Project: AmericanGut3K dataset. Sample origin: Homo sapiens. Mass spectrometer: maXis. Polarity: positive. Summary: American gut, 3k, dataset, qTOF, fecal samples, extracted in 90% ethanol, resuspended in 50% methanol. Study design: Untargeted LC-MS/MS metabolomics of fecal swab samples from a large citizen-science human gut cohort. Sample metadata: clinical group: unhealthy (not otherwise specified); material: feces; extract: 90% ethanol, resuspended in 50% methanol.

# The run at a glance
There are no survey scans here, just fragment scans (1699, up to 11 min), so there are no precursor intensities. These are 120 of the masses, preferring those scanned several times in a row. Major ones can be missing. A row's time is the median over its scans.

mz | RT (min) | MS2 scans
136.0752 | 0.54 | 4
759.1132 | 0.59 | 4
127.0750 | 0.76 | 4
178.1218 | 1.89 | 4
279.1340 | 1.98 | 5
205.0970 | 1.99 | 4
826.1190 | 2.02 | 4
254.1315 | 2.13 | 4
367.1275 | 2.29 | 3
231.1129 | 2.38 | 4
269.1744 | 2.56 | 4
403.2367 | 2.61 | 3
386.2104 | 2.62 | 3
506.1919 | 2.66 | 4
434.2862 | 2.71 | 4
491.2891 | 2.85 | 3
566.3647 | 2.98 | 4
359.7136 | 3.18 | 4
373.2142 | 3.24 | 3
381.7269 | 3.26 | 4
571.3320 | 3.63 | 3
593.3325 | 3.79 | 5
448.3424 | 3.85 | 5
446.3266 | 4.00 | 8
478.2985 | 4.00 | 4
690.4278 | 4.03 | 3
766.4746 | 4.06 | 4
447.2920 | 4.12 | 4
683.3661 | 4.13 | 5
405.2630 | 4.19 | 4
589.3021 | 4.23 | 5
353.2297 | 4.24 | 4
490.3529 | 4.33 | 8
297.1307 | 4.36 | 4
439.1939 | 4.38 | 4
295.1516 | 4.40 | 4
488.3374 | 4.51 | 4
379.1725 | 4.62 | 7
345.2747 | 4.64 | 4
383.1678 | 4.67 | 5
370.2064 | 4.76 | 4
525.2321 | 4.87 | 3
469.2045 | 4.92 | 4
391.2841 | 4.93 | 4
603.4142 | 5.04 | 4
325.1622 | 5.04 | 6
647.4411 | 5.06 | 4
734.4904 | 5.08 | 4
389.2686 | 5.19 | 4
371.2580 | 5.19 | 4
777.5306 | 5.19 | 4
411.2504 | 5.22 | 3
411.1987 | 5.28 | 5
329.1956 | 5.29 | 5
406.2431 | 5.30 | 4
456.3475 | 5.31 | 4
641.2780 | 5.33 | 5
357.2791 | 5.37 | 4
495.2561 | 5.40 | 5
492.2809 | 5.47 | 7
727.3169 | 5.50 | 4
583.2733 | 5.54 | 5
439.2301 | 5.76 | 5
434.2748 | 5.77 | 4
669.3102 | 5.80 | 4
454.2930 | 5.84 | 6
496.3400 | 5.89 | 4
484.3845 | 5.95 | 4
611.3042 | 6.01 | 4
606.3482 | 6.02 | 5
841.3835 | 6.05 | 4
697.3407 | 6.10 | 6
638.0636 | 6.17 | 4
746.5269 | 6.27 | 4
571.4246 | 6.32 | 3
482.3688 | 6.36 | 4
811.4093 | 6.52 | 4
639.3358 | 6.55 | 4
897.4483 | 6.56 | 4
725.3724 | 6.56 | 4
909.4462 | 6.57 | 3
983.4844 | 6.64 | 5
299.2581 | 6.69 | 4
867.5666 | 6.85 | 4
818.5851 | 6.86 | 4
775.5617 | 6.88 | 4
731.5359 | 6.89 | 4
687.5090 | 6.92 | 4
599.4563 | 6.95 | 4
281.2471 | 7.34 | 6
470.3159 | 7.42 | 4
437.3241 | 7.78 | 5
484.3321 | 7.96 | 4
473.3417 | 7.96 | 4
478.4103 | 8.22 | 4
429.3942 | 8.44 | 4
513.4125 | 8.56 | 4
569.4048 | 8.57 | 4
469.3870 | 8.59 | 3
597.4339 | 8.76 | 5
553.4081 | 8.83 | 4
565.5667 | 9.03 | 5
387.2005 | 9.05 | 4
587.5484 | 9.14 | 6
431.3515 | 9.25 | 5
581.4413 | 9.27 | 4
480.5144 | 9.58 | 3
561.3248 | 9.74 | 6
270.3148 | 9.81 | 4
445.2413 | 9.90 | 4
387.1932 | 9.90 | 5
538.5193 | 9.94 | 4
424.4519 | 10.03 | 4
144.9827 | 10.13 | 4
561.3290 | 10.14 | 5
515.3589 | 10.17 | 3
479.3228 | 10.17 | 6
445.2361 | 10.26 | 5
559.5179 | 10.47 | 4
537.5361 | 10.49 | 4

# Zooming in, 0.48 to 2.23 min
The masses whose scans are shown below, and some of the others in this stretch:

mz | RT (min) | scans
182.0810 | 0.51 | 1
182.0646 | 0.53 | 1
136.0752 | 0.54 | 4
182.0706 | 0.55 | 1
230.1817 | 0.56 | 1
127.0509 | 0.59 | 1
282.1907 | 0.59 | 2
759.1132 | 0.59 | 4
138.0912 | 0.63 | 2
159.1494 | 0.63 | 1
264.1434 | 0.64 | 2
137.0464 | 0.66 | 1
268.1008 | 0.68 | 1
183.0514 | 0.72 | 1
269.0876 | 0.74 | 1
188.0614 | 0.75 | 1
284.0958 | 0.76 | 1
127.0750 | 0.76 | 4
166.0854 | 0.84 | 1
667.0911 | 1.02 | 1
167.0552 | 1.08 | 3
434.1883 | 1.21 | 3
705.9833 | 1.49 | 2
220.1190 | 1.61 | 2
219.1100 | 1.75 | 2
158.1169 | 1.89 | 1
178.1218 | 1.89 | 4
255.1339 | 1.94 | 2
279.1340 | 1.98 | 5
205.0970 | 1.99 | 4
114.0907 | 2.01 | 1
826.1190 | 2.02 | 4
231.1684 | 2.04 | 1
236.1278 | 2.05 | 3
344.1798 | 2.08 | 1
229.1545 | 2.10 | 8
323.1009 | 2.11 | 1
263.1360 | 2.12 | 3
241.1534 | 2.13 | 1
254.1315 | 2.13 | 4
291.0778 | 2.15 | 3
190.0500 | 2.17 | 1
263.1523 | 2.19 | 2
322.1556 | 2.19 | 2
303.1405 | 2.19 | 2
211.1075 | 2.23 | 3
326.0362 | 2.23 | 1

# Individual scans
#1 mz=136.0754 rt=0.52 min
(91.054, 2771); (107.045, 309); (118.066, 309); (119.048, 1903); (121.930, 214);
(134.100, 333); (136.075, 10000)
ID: Composition C8H10NO+; not identified further. This scan alone may not settle the call. Confidence 0.98.
Peaks: m/z 136.075 C8H10NO+ (precursor); m/z 118.066 C8H8N+ (H2O lost); m/z 91.054 C7H7+ (CH3NO lost)

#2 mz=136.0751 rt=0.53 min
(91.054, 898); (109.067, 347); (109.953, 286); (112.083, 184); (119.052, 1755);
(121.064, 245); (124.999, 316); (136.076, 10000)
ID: Composition C8H10NO+; not identified further. This scan alone may not settle the call.

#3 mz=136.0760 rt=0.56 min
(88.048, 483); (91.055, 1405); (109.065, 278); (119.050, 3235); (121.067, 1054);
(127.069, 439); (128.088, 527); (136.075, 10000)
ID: Composition C8H10NO+; not identified further. This scan alone may not settle the call.

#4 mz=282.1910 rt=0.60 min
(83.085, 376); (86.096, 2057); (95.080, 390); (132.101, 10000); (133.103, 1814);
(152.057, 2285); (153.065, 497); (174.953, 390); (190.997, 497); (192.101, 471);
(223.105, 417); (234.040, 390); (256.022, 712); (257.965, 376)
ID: Ion C12H28NO6+, likely [M+H]+ of C12H27NO6; structure open. This scan alone may not settle the call. Confidence 0.78.
Peaks: m/z 132.101 C6H14NO2+; m/z 86.096 C5H12N+
Structure candidates for C12H27NO6 [M+H]+, most likely first: OCCOCCOCCOCCN(CCO)CCO (13%); OCCOCCNCCOCCOCCOCCO (5%); none of these (82%)

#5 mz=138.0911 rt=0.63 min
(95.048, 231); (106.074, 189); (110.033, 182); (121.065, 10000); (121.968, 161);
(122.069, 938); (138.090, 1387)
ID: Best ion formula, uncertain: C8H12NO+. This scan alone may not settle the call. Confidence 0.80.
Peaks: m/z 138.090 C8H12NO+ (precursor); m/z 121.065 C8H9O+ (NH3 lost)

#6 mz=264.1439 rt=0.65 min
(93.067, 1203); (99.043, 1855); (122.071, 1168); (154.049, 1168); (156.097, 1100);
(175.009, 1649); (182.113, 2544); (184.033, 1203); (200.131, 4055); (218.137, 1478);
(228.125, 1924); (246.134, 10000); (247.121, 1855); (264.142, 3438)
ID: Ion C11H22NO6+, likely [M+H]+ of C11H21NO6; structure open.

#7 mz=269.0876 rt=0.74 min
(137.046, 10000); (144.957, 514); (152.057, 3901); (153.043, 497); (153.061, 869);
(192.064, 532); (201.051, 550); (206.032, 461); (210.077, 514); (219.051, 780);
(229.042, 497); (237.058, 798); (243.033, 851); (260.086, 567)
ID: Ion C10H13N4O5+, likely [M+H]+ of C10H12N4O5; structure open. Confidence 0.90.
Peaks: m/z 219.051 C9H7N4O3+; m/z 201.051 C7H9N2O5+ (C3H4N2 lost); m/z 137.046 C5H5N4O+
Structure candidates for C10H12N4O5 [M+H]+, most likely first: Allopurinol riboside, OCC1OC(n2ncc3c(O)ncnc32)C(O)C1O (26%); Inosine, O=c1nc[nH]c2c1ncn2C1OC(CO)C(O)C1O (8%); none of these (66%)

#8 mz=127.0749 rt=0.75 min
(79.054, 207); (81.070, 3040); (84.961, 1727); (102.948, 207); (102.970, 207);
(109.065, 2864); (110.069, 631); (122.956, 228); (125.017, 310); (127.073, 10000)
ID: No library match. No formula scored well. Mass differences fit H2O to 109.065, CH2O2 to 81.070. By mass alone: 109.065 C7H9O+, 81.070 C6H9+, 79.054 C6H7+.

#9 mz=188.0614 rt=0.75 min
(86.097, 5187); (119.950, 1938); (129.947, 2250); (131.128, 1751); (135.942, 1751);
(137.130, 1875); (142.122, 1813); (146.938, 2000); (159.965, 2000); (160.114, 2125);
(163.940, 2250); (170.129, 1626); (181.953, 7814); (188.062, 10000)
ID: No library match. No formula scored well.

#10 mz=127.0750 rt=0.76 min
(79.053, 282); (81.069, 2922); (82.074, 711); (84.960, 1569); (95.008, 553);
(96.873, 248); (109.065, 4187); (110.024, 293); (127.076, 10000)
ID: Composition C7H11O2+; not identified further. This scan alone may not settle the call.

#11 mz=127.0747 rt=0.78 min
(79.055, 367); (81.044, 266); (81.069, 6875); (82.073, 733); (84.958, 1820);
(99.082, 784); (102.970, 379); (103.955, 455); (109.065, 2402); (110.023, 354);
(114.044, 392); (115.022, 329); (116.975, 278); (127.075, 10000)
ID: Ion C7H11O2+, likely [M+H]+ of C7H10O2; structure open. This scan alone may not settle the call. Confidence 0.80.
Peaks: m/z 127.075 C7H11O2+ (precursor); m/z 109.065 C7H9O+ (H2O lost); m/z 81.069 C6H9+ (CH2O2 lost); m/z 79.055 C6H7+ (CH4O2 lost)
Structure candidates for C7H10O2 [M+H]+, most likely first: CC1CC(C)C(=O)C1=O (28%); 1-Cyclohexene-1-carboxylic acid, O=C(O)C1=CCCCC1 (3%); CCC1=C(O)C(=O)CC1 (3%); 3-Methyl-1,2-cyclohexanedione, CC1CCCC(=O)C1=O (3%); none of these (63%)

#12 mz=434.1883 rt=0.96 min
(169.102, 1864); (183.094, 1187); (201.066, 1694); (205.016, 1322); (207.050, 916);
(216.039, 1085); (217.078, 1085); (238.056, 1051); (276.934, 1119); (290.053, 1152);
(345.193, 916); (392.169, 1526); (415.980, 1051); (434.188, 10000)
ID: [M+Na]+ of C23H29N3O2S; a weak lead is Acetophenazine, CC(=O)c1ccc2c(c1)N(CCCN1CCN(CCO)CC1)c1ccccc1S2 or something close to it. This scan alone may not settle the call. Confidence 0.52.
Peaks: m/z 434.188 C23H29N3NaO2S+ (precursor); m/z 345.193 C21H26N2NaO+ (C2H3NOS lost); m/z 238.056 C14H10N2S+•; m/z 217.078 C12H13N2S+; m/z 183.094 C9H15N2S+
Structure candidates for C23H29N3O2S [M+Na]+, most likely first: Acetophenazine, CC(=O)c1ccc2c(c1)N(CCCN1CCN(CCO)CC1)c1ccccc1S2 (31%); none of these (69%)

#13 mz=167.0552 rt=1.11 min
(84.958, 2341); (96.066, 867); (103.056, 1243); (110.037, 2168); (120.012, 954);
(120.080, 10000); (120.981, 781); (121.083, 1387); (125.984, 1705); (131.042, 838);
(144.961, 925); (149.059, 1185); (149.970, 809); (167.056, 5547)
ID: Best ion formula, uncertain: C6H7N4O2+. This spectrum alone may not be enough to confirm it. Much of the strong signal is not assigned to this ion.

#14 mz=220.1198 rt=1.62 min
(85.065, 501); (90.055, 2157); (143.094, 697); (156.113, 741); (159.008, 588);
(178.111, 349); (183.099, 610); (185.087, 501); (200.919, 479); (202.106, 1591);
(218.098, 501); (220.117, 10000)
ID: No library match. No formula scored well. By mass alone: 85.065 C5H9O+.

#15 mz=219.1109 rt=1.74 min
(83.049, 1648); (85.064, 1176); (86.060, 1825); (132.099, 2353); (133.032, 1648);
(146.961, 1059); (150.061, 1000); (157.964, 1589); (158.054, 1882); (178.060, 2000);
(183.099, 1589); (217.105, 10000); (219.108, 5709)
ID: Best ion formula, uncertain: C10H16N2NaO2+. This ion alone may not settle the call.

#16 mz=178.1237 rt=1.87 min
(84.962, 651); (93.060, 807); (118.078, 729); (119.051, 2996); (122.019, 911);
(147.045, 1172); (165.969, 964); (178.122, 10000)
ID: Composition C11H16NO+; not identified further. This scan alone may not settle the call.

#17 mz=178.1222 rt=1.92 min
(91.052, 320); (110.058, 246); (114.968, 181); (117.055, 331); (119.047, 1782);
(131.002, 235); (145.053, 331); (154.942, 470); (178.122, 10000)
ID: Composition C11H16NO+; not identified further. This scan alone may not settle the call.

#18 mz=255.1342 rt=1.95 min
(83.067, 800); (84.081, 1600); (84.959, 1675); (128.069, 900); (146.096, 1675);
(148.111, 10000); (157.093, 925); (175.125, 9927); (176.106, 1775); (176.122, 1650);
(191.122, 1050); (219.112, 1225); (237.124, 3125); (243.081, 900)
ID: Tentatively pyrraline, NC(CCCCn1c(C=O)ccc1CO)C(=O)O (C12H18N2O4, [M+H]+). Confidence 0.60.
Peaks: m/z 237.124 C12H17N2O3+ (H2O lost); m/z 219.112 C12H15N2O2+ (2 H2O lost); m/z 176.106 C11H14NO+ (CH5NO3 lost); m/z 148.111 C10H14N+; m/z 146.096 C10H12N+; m/z 84.081 C5H10N+
Structure candidates for C12H18N2O4 [M+H]+, most likely first: pyrraline, NC(CCCCn1c(C=O)ccc1CO)C(=O)O (60%); none of these (40%)

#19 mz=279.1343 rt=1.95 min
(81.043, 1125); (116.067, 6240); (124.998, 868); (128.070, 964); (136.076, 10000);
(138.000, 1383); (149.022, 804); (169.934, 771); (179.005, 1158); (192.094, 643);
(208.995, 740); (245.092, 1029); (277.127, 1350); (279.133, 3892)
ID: [M+H]+ of C14H18N2O4; a weak lead is tyrosyl-proline, NC(Cc1ccc(O)cc1)C(=O)N1CCCC1C(=O)O or something close to it.

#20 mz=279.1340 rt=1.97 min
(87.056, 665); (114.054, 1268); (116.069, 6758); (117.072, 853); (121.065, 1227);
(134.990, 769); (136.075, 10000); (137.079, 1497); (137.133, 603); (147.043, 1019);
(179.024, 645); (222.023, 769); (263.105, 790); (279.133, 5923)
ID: Likely tyrosyl-proline, NC(Cc1ccc(O)cc1)C(=O)N1CCCC1C(=O)O or a close isomer (C14H18N2O4, [M+H]+). Confidence 0.85. Likely class: Carboxylic acids and derivatives.
Peaks: m/z 279.133 C14H19N2O4+ (precursor); m/z 147.043 C9H7O2+; m/z 137.133 C10H17+; m/z 136.075 C8H10NO+; m/z 121.065 C8H9O+; m/z 116.069 C5H10NO2+; m/z 114.054 C5H8NO2+; m/z 87.056 C3H7N2O+

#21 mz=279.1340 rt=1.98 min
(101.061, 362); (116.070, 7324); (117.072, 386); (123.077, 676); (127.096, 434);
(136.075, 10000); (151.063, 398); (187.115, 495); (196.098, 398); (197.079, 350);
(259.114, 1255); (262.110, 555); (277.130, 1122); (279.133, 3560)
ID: Likely tyrosyl-proline, NC(Cc1ccc(O)cc1)C(=O)N1CCCC1C(=O)O or a close isomer (C14H18N2O4, [M+H]+). Confidence 0.75. Likely class: Carboxylic acids and derivatives.
Peaks: m/z 136.075 C8H10NO+; m/z 123.077 C3H11N2O3+; m/z 116.070 C5H10NO2+
Structure candidates for C14H18N2O4 [M+H]+, most likely first: tyrosyl-proline, NC(Cc1ccc(O)cc1)C(=O)N1CCCC1C(=O)O (43%); none of these (57%)

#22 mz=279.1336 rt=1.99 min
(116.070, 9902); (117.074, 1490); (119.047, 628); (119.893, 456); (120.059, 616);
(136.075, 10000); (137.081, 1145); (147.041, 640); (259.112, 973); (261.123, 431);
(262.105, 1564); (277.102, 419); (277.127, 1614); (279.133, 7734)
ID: [M+H]+ of C14H18N2O4; a weak lead is tyrosyl-proline, NC(Cc1ccc(O)cc1)C(=O)N1CCCC1C(=O)O or something close to it. This scan alone may not settle the call. Confidence 0.54.
Peaks: m/z 279.133 C14H19N2O4+ (precursor); m/z 261.123 C14H17N2O3+ (H2O lost); m/z 147.041 C4H7N2O4+; m/z 136.075 C8H10NO+; m/z 116.070 C5H10NO2+
Structure candidates for C14H18N2O4 [M+H]+, most likely first: tyrosyl-proline, NC(Cc1ccc(O)cc1)C(=O)N1CCCC1C(=O)O (35%); none of these (65%)

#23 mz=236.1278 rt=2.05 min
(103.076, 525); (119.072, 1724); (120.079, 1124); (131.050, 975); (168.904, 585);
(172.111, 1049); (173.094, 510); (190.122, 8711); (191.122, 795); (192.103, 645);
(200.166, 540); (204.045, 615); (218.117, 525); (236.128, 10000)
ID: Ion C13H18NO3+, likely [M+H]+ of C13H17NO3; structure open. This scan alone may not settle the call. Confidence 0.78.
Peaks: m/z 236.128 C13H18NO3+ (precursor); m/z 218.117 C13H16NO2+ (H2O lost); m/z 192.103 C11H14NO2+ (C2H4O lost); m/z 190.122 C12H16NO+ (CH2O2 lost); m/z 172.111 C12H14N+ (CH2O2 + H2O lost); m/z 119.072 C8H9N+•

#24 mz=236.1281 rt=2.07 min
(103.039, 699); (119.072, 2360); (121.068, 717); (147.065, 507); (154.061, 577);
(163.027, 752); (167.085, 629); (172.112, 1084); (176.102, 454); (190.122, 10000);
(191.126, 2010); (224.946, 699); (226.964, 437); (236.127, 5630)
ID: Ion C13H18NO3+, likely [M+H]+ of C13H17NO3; structure open. This scan alone may not settle the call. Confidence 0.78.
Peaks: m/z 236.127 C13H18NO3+ (precursor); m/z 190.122 C12H16NO+ (CH2O2 lost); m/z 172.112 C12H14N+ (CH2O2 + H2O lost); m/z 119.072 C8H9N+•; m/z 103.039 C4H7O3+

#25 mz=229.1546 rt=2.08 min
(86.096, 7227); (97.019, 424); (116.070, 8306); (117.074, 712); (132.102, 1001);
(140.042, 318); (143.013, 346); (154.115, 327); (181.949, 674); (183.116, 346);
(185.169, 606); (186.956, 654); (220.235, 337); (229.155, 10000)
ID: Ion C11H21N2O3+, likely [M+H]+ of C11H20N2O3; structure open. Confidence 0.93. Likely class: Carboxylic acids and derivatives. This scan alone may not settle the call.
Peaks: m/z 229.155 C11H21N2O3+ (precursor); m/z 132.102 C6H14NO2+ (C5H7NO lost); m/z 116.070 C5H10NO2+; m/z 86.096 C5H12N+
Structure candidates for C11H20N2O3 [M+H]+, most likely first: H-Ile-Pro-OH, CCC(C)C(N)C(=O)N1CCCC1C(=O)O (9%); Leucylproline, CC(C)CC(N)C(=O)N1CCCC1C(=O)O (7%); none of these (84%)

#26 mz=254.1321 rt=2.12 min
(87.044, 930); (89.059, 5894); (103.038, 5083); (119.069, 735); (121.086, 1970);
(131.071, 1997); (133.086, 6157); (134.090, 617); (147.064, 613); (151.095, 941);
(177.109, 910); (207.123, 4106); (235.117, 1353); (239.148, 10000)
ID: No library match. No formula scored well.

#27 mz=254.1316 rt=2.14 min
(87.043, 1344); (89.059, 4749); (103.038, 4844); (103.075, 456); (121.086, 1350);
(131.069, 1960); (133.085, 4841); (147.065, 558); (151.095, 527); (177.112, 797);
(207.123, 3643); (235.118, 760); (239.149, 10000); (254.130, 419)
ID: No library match. No formula scored well.

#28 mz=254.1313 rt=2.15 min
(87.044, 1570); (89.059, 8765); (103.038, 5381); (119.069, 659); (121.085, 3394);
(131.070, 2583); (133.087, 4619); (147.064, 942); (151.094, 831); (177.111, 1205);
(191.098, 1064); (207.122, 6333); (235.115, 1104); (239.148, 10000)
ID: Reads as magnesium adduct ion (MgC8H21N3O3Na+). Confidence 0.52.

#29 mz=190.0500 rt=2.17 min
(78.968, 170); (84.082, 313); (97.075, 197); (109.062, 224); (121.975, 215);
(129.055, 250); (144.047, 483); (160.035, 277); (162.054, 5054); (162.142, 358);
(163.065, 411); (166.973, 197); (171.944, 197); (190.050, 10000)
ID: Ion C10H8NO3+, likely [M+H]+ of C10H7NO3; structure open. Confidence 0.91.
Peaks: m/z 190.050 C10H8NO3+ (precursor); m/z 162.054 C9H8NO2+ (CO lost)
Structure candidates for C10H7NO3 [M+H]+, most likely first: Kynurenic acid, O=C(O)c1cc(=O)c2ccccc2[nH]1 (39%); 8-hydroxy-2-quinolinecarboxylic acid, O=C(O)c1ccc2cccc(O)c2n1 (7%); none of these (54%)

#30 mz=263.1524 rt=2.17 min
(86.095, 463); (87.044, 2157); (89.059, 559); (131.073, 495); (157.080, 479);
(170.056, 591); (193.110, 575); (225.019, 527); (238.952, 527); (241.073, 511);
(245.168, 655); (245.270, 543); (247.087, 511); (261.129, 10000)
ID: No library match. No formula scored well. By mass alone: 89.059 C4H9O2+, 87.044 C4H7O2+.

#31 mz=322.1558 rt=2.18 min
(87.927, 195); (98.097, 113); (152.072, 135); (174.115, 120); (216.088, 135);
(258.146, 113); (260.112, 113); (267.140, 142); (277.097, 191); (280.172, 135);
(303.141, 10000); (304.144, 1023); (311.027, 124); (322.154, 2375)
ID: Best ion formula, uncertain: C19H20N3O2+. This scan alone may not settle the call.

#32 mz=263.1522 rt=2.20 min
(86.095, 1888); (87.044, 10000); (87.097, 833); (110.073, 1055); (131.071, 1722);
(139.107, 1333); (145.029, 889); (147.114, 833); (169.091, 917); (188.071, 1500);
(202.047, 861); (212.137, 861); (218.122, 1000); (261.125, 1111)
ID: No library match. No formula scored well. By mass alone: 87.044 C4H7O2+.

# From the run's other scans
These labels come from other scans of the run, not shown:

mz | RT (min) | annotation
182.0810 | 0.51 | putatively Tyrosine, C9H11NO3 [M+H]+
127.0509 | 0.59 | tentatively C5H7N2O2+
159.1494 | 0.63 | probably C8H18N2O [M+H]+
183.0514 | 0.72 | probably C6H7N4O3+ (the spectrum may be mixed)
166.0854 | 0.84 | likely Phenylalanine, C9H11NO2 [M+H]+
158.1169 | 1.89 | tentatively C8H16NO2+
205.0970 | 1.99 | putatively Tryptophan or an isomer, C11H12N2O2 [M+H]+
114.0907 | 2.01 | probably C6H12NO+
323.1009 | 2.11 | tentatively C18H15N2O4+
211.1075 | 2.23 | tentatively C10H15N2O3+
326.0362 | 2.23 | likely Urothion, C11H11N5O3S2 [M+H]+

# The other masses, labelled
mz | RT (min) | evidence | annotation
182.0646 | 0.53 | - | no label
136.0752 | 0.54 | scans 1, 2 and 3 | probably C8H10NO+
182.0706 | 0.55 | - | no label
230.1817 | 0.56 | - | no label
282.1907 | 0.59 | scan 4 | probably C12H27NO6 [M+H]+
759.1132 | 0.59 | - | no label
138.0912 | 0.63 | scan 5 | tentatively C8H12NO+
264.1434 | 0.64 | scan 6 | probably C11H21NO6 [M+H]+
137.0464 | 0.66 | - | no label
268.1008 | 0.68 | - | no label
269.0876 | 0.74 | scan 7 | probably C10H12N4O5 [M+H]+
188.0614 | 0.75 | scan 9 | no label
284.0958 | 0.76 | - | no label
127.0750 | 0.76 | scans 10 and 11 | probably C7H10O2 [M+H]+
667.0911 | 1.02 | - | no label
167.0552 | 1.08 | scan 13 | tentatively C6H7N4O2+ (the spectrum may be mixed)
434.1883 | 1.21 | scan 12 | tentatively Acetophenazine or an isomer, C23H29N3O2S [M+Na]+
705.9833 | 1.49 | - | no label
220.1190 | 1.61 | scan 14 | no label
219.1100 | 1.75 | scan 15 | tentatively C10H16N2NaO2+
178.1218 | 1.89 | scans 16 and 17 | probably C11H16NO+
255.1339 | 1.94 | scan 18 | tentatively pyrraline, C12H18N2O4 [M+H]+
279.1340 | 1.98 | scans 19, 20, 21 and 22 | likely tyrosyl-proline or an isomer, C14H18N2O4 [M+H]+
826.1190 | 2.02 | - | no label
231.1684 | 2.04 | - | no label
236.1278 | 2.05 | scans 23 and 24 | probably C13H17NO3 [M+H]+
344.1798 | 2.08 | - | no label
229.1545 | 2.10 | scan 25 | probably C11H20N2O3 [M+H]+
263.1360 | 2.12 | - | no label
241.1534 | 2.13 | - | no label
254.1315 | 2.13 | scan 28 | probably a magnesium adduct ion
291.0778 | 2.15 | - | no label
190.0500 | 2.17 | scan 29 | probably C10H7NO3 [M+H]+
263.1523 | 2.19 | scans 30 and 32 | no label
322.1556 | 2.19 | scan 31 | tentatively C19H20N3O2+
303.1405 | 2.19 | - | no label